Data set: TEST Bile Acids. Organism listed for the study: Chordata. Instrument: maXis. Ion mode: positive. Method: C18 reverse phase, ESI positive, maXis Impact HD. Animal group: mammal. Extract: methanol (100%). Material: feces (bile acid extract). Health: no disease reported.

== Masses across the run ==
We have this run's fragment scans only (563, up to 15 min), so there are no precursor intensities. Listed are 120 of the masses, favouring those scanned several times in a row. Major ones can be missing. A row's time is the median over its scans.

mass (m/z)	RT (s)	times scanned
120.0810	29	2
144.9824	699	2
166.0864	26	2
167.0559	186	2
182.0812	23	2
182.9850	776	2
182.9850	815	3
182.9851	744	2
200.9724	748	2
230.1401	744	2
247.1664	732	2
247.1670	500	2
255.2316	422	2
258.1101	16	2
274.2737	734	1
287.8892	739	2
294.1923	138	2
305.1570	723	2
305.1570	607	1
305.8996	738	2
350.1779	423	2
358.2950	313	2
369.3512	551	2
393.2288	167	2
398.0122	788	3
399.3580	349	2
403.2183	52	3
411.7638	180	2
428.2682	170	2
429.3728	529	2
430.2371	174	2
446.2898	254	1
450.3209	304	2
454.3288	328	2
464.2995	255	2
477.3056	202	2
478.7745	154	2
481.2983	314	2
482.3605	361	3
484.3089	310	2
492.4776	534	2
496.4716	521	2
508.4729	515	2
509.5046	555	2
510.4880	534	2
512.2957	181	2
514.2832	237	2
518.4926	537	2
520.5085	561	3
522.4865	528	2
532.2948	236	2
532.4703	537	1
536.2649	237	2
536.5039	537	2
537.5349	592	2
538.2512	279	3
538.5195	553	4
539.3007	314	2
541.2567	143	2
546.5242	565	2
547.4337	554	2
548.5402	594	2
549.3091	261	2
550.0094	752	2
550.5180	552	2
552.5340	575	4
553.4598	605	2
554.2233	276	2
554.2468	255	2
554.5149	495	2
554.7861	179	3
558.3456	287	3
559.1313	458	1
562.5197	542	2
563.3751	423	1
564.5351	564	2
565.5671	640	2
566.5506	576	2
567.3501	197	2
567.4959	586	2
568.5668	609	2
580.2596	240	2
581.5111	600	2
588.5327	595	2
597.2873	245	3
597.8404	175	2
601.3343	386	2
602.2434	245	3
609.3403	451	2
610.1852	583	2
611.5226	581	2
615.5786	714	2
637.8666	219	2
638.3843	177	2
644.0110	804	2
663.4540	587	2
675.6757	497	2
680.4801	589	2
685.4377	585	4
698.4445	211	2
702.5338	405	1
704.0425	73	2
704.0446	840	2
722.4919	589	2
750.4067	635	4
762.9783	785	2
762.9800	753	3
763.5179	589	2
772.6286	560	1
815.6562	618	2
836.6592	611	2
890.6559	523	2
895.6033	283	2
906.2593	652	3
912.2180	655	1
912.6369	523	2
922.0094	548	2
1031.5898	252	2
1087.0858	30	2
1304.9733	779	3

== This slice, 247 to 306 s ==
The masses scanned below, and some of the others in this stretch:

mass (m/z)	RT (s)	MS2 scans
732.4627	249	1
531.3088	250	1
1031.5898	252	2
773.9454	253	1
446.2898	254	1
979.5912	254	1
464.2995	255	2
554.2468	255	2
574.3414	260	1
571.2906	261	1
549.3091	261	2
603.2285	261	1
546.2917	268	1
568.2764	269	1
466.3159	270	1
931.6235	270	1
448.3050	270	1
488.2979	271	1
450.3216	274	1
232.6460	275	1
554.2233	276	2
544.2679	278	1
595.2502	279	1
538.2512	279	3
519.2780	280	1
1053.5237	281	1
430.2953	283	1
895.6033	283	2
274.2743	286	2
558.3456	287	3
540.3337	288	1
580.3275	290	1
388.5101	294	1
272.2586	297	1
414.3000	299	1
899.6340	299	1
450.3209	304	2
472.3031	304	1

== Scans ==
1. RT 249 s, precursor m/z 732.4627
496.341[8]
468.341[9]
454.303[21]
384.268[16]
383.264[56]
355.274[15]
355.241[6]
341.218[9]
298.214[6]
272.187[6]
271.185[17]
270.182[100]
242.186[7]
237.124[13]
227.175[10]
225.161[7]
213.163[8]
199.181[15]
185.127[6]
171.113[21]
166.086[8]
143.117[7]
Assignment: Likely formula C37H61N7O8 ([M+H]+, ion C37H62N7O8+).
Peaks: m/z 166.086 C9H12NO2+ | m/z 171.113 C8H15N2O2+ | m/z 199.181 C11H23N2O+ | m/z 213.163 C16H21+ | m/z 227.175 C12H23N2O2+ | m/z 237.124 C12H17N2O3+ | m/z 242.186 C12H24N3O2+ | m/z 270.182 C13H24N3O3+ | m/z 355.241 C27H31+ | m/z 355.274 C23H35N2O+ | m/z 383.264 C18H39O8+ | m/z 454.303 C22H40N5O5+

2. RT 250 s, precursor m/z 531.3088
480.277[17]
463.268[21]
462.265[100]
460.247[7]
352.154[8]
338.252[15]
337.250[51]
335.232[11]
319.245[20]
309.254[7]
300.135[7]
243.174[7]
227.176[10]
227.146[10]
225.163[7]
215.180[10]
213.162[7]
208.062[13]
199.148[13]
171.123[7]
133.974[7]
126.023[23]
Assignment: Ion formula probably C26H47N2O7S+. This ion alone may not settle the call.
Peaks: m/z 199.148 C15H19+ | m/z 208.062 C13H8N2O+• | m/z 215.180 C16H23+ | m/z 225.163 C17H21+ | m/z 227.146 C13H23OS+ | m/z 227.176 C12H23N2O2+ | m/z 243.174 C17H23O+ | m/z 309.254 C18H33N2O2+ | m/z 319.245 C21H35S+ | m/z 335.232 C19H31N2O3+

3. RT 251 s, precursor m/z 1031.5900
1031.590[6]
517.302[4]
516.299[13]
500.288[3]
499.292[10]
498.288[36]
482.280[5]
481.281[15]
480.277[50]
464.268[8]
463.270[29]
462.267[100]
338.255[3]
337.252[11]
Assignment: The ion is C52H91N2O14S2+. Likely class: Steroids and steroid derivatives.
Peaks: m/z 462.267 C26H40NO4S+ | m/z 498.288 C26H44NO6S+ | m/z 1031.590 C52H91N2O14S2+ (precursor)

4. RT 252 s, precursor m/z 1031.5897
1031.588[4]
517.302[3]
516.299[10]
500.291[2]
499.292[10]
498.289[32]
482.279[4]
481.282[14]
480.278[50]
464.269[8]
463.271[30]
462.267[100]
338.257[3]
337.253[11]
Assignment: The ion is C52H91N2O14S2+.
Peaks: m/z 462.267 C26H40NO4S+ | m/z 480.278 C26H42NO5S+ | m/z 482.279 C22H44NO8S+ | m/z 498.289 C26H44NO6S+ | m/z 516.299 C26H46NO7S+ | m/z 1031.588 C52H91N2O14S2+ (precursor)

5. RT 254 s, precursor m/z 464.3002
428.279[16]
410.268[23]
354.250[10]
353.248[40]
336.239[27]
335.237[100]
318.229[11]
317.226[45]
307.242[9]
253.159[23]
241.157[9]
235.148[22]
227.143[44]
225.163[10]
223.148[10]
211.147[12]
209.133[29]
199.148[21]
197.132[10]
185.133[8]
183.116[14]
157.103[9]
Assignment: The ion is C26H42NO6+.
Peaks: m/z 183.116 C14H15+ | m/z 185.133 C14H17+ | m/z 197.132 C15H17+ | m/z 199.148 C15H19+ | m/z 209.133 C16H17+ | m/z 211.147 C16H19+ | m/z 223.148 C17H19+ | m/z 225.163 C17H21+ | m/z 227.143 C16H19O+ | m/z 235.148 C18H19+ | m/z 253.159 C18H21O+ | m/z 307.242 C23H31+ | m/z 317.226 C24H29+ | m/z 335.237 C24H31O+ | m/z 353.248 C24H33O2+ | m/z 410.268 C26H36NO3+ | m/z 428.279 C26H38NO4+

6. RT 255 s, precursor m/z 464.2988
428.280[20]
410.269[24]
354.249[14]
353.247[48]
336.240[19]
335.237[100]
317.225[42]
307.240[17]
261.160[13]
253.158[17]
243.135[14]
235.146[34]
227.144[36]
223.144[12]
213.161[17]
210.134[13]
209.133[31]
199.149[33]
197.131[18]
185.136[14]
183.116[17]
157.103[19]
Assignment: Likely formula C26H41NO6 ([M+H]+, ion C26H42NO6+).
Structure candidates for C26H41NO6 [M+H]+, most likely first: 7-oxo-glycodeoxycholate, CC(CCC(=O)NCC(=O)O)C1CCC2C3C(=O)CC4CC(O)CCC4(C)C3CC(O)C12C 0.49 | other 0.51
Peaks: m/z 183.116 C14H15+ | m/z 199.149 C15H19+ | m/z 209.133 C16H17+ | m/z 227.144 C16H19O+ | m/z 253.158 C18H21O+ | m/z 335.237 C24H31O+ | m/z 353.247 C24H33O2+ | m/z 410.269 C26H36NO3+ | m/z 428.280 C26H38NO4+

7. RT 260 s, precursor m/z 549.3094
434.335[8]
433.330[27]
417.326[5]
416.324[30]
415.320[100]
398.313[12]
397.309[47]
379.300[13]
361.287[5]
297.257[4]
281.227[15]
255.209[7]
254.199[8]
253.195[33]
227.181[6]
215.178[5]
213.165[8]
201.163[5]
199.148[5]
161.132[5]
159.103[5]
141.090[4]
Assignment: The ion is C27H49O9S+. A better scan would help confirm this.

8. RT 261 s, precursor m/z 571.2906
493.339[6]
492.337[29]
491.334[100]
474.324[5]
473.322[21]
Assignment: Likely formula C27H48O9S ([M+Na]+, ion C27H48NaO9S+). Likely class: Steroids and steroid derivatives.
Peaks: m/z 473.322 C27H46NaO5+ | m/z 491.334 C27H48NaO6+

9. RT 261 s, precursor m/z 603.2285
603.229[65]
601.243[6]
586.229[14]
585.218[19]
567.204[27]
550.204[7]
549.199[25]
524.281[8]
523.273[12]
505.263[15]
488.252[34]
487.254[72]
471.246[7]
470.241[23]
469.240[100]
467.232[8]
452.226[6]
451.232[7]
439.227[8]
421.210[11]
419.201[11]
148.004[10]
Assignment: Mass differences fit H2O to 585.218, 3 H2O to 549.199, SO3 to 523.273. No formula scored well. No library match.

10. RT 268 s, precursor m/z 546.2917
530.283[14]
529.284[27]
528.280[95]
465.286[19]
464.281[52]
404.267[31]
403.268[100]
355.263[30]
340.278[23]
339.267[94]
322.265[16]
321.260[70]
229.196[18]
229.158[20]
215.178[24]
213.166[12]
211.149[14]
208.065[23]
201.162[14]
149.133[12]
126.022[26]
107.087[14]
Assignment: Mass differences fit H2O to 528.280. By mass alone: 149.133 C11H17+. No formula scored well. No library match.

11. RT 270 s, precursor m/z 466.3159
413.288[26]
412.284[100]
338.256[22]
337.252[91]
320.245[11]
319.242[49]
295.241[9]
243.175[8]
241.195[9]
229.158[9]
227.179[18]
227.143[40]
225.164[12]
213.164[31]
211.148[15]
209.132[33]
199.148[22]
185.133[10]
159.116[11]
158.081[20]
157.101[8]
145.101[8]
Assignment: Neutral formula C26H43NO6 ([M+H]+); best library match glycocholic acid, SMILES CC(CCC(=O)NCC(=O)O)C1CCC2C3C(O)CC4CC(O)CCC4(C)C3CC(O)C12C. Stereochemistry is not determined.
Peaks: m/z 145.101 C11H13+ | m/z 157.101 C12H13+ | m/z 158.081 C7H12NO3+ | m/z 159.116 C12H15+ | m/z 185.133 C14H17+ | m/z 199.148 C15H19+ | m/z 209.132 C16H17+ | m/z 211.148 C16H19+ | m/z 213.164 C16H21+ | m/z 225.164 C17H21+ | m/z 227.143 C16H19O+ | m/z 227.179 C17H23+ | m/z 229.158 C16H21O+ | m/z 241.195 C18H25+ | m/z 243.175 C17H23O+ | m/z 319.242 C24H31+ | m/z 337.252 C24H33O+ | m/z 412.284 C26H38NO3+

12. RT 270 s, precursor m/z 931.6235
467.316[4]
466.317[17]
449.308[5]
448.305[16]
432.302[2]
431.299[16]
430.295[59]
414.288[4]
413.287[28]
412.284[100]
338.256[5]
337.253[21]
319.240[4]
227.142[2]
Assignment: Elutes with scan 11, and together they fit one molecule, C26H43NO6, as [M+H]+ there and [2M+H]+ here. That would make the ion C52H87N2O12+.
Peaks: m/z 337.253 C24H33O+ | m/z 412.284 C26H38NO3+ | m/z 430.295 C26H40NO4+ | m/z 448.305 C26H42NO5+ | m/z 466.317 C26H44NO6+ | m/z 467.316 C30H43O4+

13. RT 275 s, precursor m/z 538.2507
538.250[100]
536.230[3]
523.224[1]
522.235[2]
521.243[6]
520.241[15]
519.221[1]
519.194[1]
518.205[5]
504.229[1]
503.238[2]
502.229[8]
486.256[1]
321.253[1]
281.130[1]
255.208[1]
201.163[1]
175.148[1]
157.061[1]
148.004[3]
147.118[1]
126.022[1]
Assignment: Mass differences fit H2O to 520.241, 2 H2O to 502.229. By mass alone: 157.061 C6H9N2O3+. No formula scored well. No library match.

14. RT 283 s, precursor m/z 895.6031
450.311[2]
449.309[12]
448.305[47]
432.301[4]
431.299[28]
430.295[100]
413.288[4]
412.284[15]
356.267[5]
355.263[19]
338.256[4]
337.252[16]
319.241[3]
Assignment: The ion is C52H83N2O10+. Likely class: Steroids and steroid derivatives.
Peaks: m/z 337.252 C24H33O+ | m/z 355.263 C24H35O2+ | m/z 412.284 C26H38NO3+ | m/z 430.295 C26H40NO4+ | m/z 448.305 C26H42NO5+

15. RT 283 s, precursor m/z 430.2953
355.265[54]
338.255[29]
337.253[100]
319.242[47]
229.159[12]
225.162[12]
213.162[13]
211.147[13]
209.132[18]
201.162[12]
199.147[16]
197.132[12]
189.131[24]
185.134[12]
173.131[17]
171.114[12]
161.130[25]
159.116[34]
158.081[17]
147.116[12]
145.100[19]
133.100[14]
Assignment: The ion is C26H40NO4+. This ion alone may not settle the call.

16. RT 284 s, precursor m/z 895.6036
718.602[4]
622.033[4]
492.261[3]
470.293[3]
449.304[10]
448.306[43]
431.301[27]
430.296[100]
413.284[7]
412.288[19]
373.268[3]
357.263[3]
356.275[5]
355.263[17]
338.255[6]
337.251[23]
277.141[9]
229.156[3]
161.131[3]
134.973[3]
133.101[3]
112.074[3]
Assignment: The ion is C52H83N2O10+.
Peaks: m/z 277.141 C11H21N2O6+ | m/z 355.263 C24H35O2+ | m/z 412.288 C29H36N2+• | m/z 430.296 C26H40NO4+ | m/z 448.306 C26H42NO5+ | m/z 449.304 C30H41O3+

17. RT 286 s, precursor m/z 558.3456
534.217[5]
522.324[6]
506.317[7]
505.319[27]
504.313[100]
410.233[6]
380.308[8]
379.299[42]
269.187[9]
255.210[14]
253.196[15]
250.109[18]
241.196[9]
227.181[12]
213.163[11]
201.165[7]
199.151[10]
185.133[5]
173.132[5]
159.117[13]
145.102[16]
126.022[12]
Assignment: [M+H]+ of C29H51NO7S; a weak lead is CC(CCCC(C)C1CCC2C3C(O)CC4CC(O)CCC4(C)C3CC(O)C12C)C(=O)NCCS(=O)(=O)O or something close to it.
Structure candidates for C29H51NO7S [M+H]+, most likely first: CC(CCCC(C)C1CCC2C3C(O)CC4CC(O)CCC4(C)C3CC(O)C12C)C(=O)NCCS(=O)(=O)O 0.27 | CC(CCCC(C)C1C(O)CC2C3C(O)CC4CC(O)CCC4(C)C3CCC21C)C(=O)NCCS(=O)(=O)O (in silico) 0.06 | CC(CCCC(C)C1CCC2C3C(O)CC4CC(O)CC(O)C4(C)C3CCC12C)C(=O)NCCS(=O)(=O)O 0.05 | other 0.62
Peaks: m/z 126.022 C2H8NO3S+ | m/z 145.102 C11H13+ | m/z 159.117 C12H15+ | m/z 173.132 C13H17+ | m/z 185.133 C14H17+ | m/z 199.151 C12H23S+ | m/z 201.165 C15H21+ | m/z 213.163 C16H21+ | m/z 241.196 C18H25+ | m/z 253.196 C19H25+ | m/z 255.210 C19H27+ | m/z 379.299 C27H39O+ | m/z 504.313 C29H46NO4S+ | m/z 522.324 C29H48NO5S+

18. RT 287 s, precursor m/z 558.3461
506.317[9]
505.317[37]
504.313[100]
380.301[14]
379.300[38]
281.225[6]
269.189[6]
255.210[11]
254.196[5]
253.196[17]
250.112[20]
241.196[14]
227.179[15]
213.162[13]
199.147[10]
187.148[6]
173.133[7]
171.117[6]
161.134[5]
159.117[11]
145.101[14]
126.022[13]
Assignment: [M+H]+ of C29H51NO7S; a weak lead is CC(CCCC(C)C1CCC2C3C(O)CC4CC(O)CCC4(C)C3CC(O)C12C)C(=O)NCCS(=O)(=O)O or something close to it. Likely class: Steroids and steroid derivatives.
Structure candidates for C29H51NO7S [M+H]+, most likely first: CC(CCCC(C)C1CCC2C3C(O)CC4CC(O)CCC4(C)C3CC(O)C12C)C(=O)NCCS(=O)(=O)O 0.27 | CC(CCCC(C)C1C(O)CC2C3C(O)CC4CC(O)CCC4(C)C3CCC21C)C(=O)NCCS(=O)(=O)O (in silico) 0.06 | CC(CCCC(C)C1CCC2C3C(O)CC4CC(O)CC(O)C4(C)C3CCC12C)C(=O)NCCS(=O)(=O)O 0.05 | other 0.62
Peaks: m/z 126.022 C2H8NO3S+ | m/z 145.101 C11H13+ | m/z 159.117 C12H15+ | m/z 171.117 C13H15+ | m/z 173.133 C13H17+ | m/z 187.148 C14H19+ | m/z 227.179 C17H23+ | m/z 241.196 C18H25+ | m/z 250.112 C10H20NO4S+ | m/z 253.196 C19H25+ | m/z 255.210 C19H27+ | m/z 379.300 C27H39O+ | m/z 504.313 C29H46NO4S+

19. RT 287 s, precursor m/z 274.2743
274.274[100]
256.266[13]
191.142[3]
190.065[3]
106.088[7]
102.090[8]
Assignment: The ion is C16H36NO2+.

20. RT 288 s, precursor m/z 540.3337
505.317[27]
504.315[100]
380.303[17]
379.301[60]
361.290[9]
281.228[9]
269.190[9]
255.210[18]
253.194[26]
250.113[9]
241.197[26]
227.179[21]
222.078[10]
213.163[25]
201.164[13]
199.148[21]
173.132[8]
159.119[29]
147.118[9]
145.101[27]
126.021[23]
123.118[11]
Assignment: Appears at about the same time as scan 17, and together they fit one molecule, C29H51NO7S, as [M+H]+ there and [M+H-H2O]+ here. That would make the ion C29H50NO6S+.
Structure candidates for C29H51NO7S [M+H-H2O]+, most likely first: CC(CCCC(C)C1CCC2C3C(O)CC4CC(O)CCC4(C)C3CC(O)C12C)C(=O)NCCS(=O)(=O)O 0.26 | other 0.74
Peaks: m/z 145.101 C11H13+ | m/z 147.118 C11H15+ | m/z 173.132 C13H17+ | m/z 199.148 C15H19+ | m/z 201.164 C15H21+ | m/z 213.163 C16H21+ | m/z 227.179 C17H23+ | m/z 269.190 C19H25O+ | m/z 361.290 C27H37+ | m/z 379.301 C27H39O+ | m/z 504.315 C29H46NO4S+

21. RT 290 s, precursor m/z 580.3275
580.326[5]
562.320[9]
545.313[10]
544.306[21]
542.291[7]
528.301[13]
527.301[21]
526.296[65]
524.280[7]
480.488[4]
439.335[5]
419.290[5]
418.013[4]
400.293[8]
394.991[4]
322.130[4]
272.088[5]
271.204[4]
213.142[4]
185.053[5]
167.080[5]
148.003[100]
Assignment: Elutes with scan 17, and the two masses fit one molecule, C29H51NO7S, as [M+H]+ there and [M+Na]+ here. So this ion is probably C29H51NNaO7S+.
Peaks: m/z 271.204 C17H28NaO+ | m/z 322.130 C11H25NNaO6S+ | m/z 562.320 C29H49NNaO6S+ | m/z 580.326 C29H51NNaO7S+ (precursor)

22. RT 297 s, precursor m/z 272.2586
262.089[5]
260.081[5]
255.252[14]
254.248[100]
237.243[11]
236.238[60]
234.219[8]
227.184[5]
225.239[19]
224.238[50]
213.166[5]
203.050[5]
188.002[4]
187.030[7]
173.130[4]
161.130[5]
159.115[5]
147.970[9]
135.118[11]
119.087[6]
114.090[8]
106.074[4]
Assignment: Mass differences fit H2O to 254.248, 2 H2O to 236.238. Candidate ion formulas, none certain: C16H34NO2+ 0.92. If right, neutral C16H33NO2, [M+H]+. Under C16H34NO2+: assigned product ions: 254.248 C16H32NO+, 236.238 C16H30N+, 224.238 C15H30N+. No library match.

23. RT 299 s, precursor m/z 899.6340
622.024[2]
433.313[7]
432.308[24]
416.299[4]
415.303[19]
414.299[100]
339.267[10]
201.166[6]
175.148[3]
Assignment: The ion is C52H87N2O10+. Likely class: Steroids and steroid derivatives.
Peaks: m/z 339.267 C24H35O+ | m/z 414.299 C26H40NO3+

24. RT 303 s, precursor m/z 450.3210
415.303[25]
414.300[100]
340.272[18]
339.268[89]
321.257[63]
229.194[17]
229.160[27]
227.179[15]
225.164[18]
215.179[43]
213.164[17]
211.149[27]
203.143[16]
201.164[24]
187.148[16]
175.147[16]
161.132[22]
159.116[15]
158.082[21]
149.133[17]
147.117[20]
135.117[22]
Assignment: The ion is C26H44NO5+. May be an in-source fragment.
Peaks: m/z 135.117 C10H15+ | m/z 147.117 C11H15+ | m/z 149.133 C11H17+ | m/z 158.082 C7H12NO3+ | m/z 159.116 C12H15+ | m/z 161.132 C12H17+ | m/z 175.147 C13H19+ | m/z 187.148 C14H19+ | m/z 201.164 C15H21+ | m/z 203.143 C14H19O+ | m/z 211.149 C16H19+ | m/z 213.164 C16H21+ | m/z 215.179 C16H23+ | m/z 225.164 C17H21+ | m/z 227.179 C17H23+ | m/z 229.160 C16H21O+ | m/z 229.194 C17H25+ | m/z 321.257 C24H33+ | m/z 339.268 C24H35O+ | m/z 414.300 C26H40NO3+

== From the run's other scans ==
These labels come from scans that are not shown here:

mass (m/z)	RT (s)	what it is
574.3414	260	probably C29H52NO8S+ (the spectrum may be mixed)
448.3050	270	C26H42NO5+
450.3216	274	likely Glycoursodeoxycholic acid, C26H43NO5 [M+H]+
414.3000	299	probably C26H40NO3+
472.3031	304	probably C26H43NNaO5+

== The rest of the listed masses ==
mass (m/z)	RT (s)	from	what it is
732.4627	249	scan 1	probably C37H61N7O8 [M+H]+
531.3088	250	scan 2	tentatively C26H47N2O7S+
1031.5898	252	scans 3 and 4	C52H91N2O14S2+
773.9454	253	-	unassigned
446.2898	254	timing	probably [M+H-H2O]+ of the molecule that gives 464.2995 (C26H41NO6)
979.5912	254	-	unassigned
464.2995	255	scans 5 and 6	probably C26H41NO6 [M+H]+
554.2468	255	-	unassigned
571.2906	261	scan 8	probably C27H48O9S [M+Na]+
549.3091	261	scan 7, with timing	probably [M+H]+ of the molecule that gives 571.2906 (C27H48O9S)
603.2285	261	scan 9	unassigned
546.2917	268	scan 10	unassigned
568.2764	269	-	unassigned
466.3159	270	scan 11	putatively glycocholic acid, C26H43NO6 [M+H]+
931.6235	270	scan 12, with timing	probably [2M+H]+ of the molecule that gives 466.3159 (putatively glycocholic acid)
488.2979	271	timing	probably [M+Na]+ of the molecule that gives 466.3159 (putatively glycocholic acid)
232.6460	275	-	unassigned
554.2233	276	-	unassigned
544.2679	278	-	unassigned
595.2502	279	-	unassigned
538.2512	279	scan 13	unassigned
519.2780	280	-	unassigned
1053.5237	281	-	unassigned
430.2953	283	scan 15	probably C26H40NO4+
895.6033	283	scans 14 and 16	C52H83N2O10+
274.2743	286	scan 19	probably C16H36NO2+
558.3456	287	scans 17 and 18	tentatively CC(CCCC(C)C1CCC2C3C(O)CC4CC(O)CCC4(C)C3CC(O)C12C)C(=O)NCCS(=O)(=O)O or an isomer, C29H51NO7S [M+H]+
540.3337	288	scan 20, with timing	probably [M+H-H2O]+ of the molecule that gives 558.3456 (C29H51NO7S)
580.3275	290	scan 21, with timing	probably [M+Na]+ of the molecule that gives 558.3456 (C29H51NO7S)
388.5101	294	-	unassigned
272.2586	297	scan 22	unassigned
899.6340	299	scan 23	C52H87N2O10+
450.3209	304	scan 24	C26H44NO5+

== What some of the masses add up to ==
- At 255 s, 2 masses probably come from one molecule, C26H41NO6: 464.2995 [M+H]+ and 446.2898 [M+H-H2O]+.
- At 261 s, 2 masses probably come from one molecule, C27H48O9S: 571.2906 [M+Na]+ and 549.3091 [M+H]+.
- At 270 s, 3 masses probably come from one molecule, putatively glycocholic acid (C26H43NO6): 466.3159 [M+H]+, 488.2979 [M+Na]+ and 931.6235 [2M+H]+.
- At 287 s, 3 masses probably come from one molecule, tentatively CC(CCCC(C)C1CCC2C3C(O)CC4CC(O)CCC4(C)C3CC(O)C12C)C(=O)NCCS(=O)(=O)O or an isomer (C29H51NO7S): 558.3456 [M+H]+, 580.3275 [M+Na]+ and 540.3337 [M+H-H2O]+.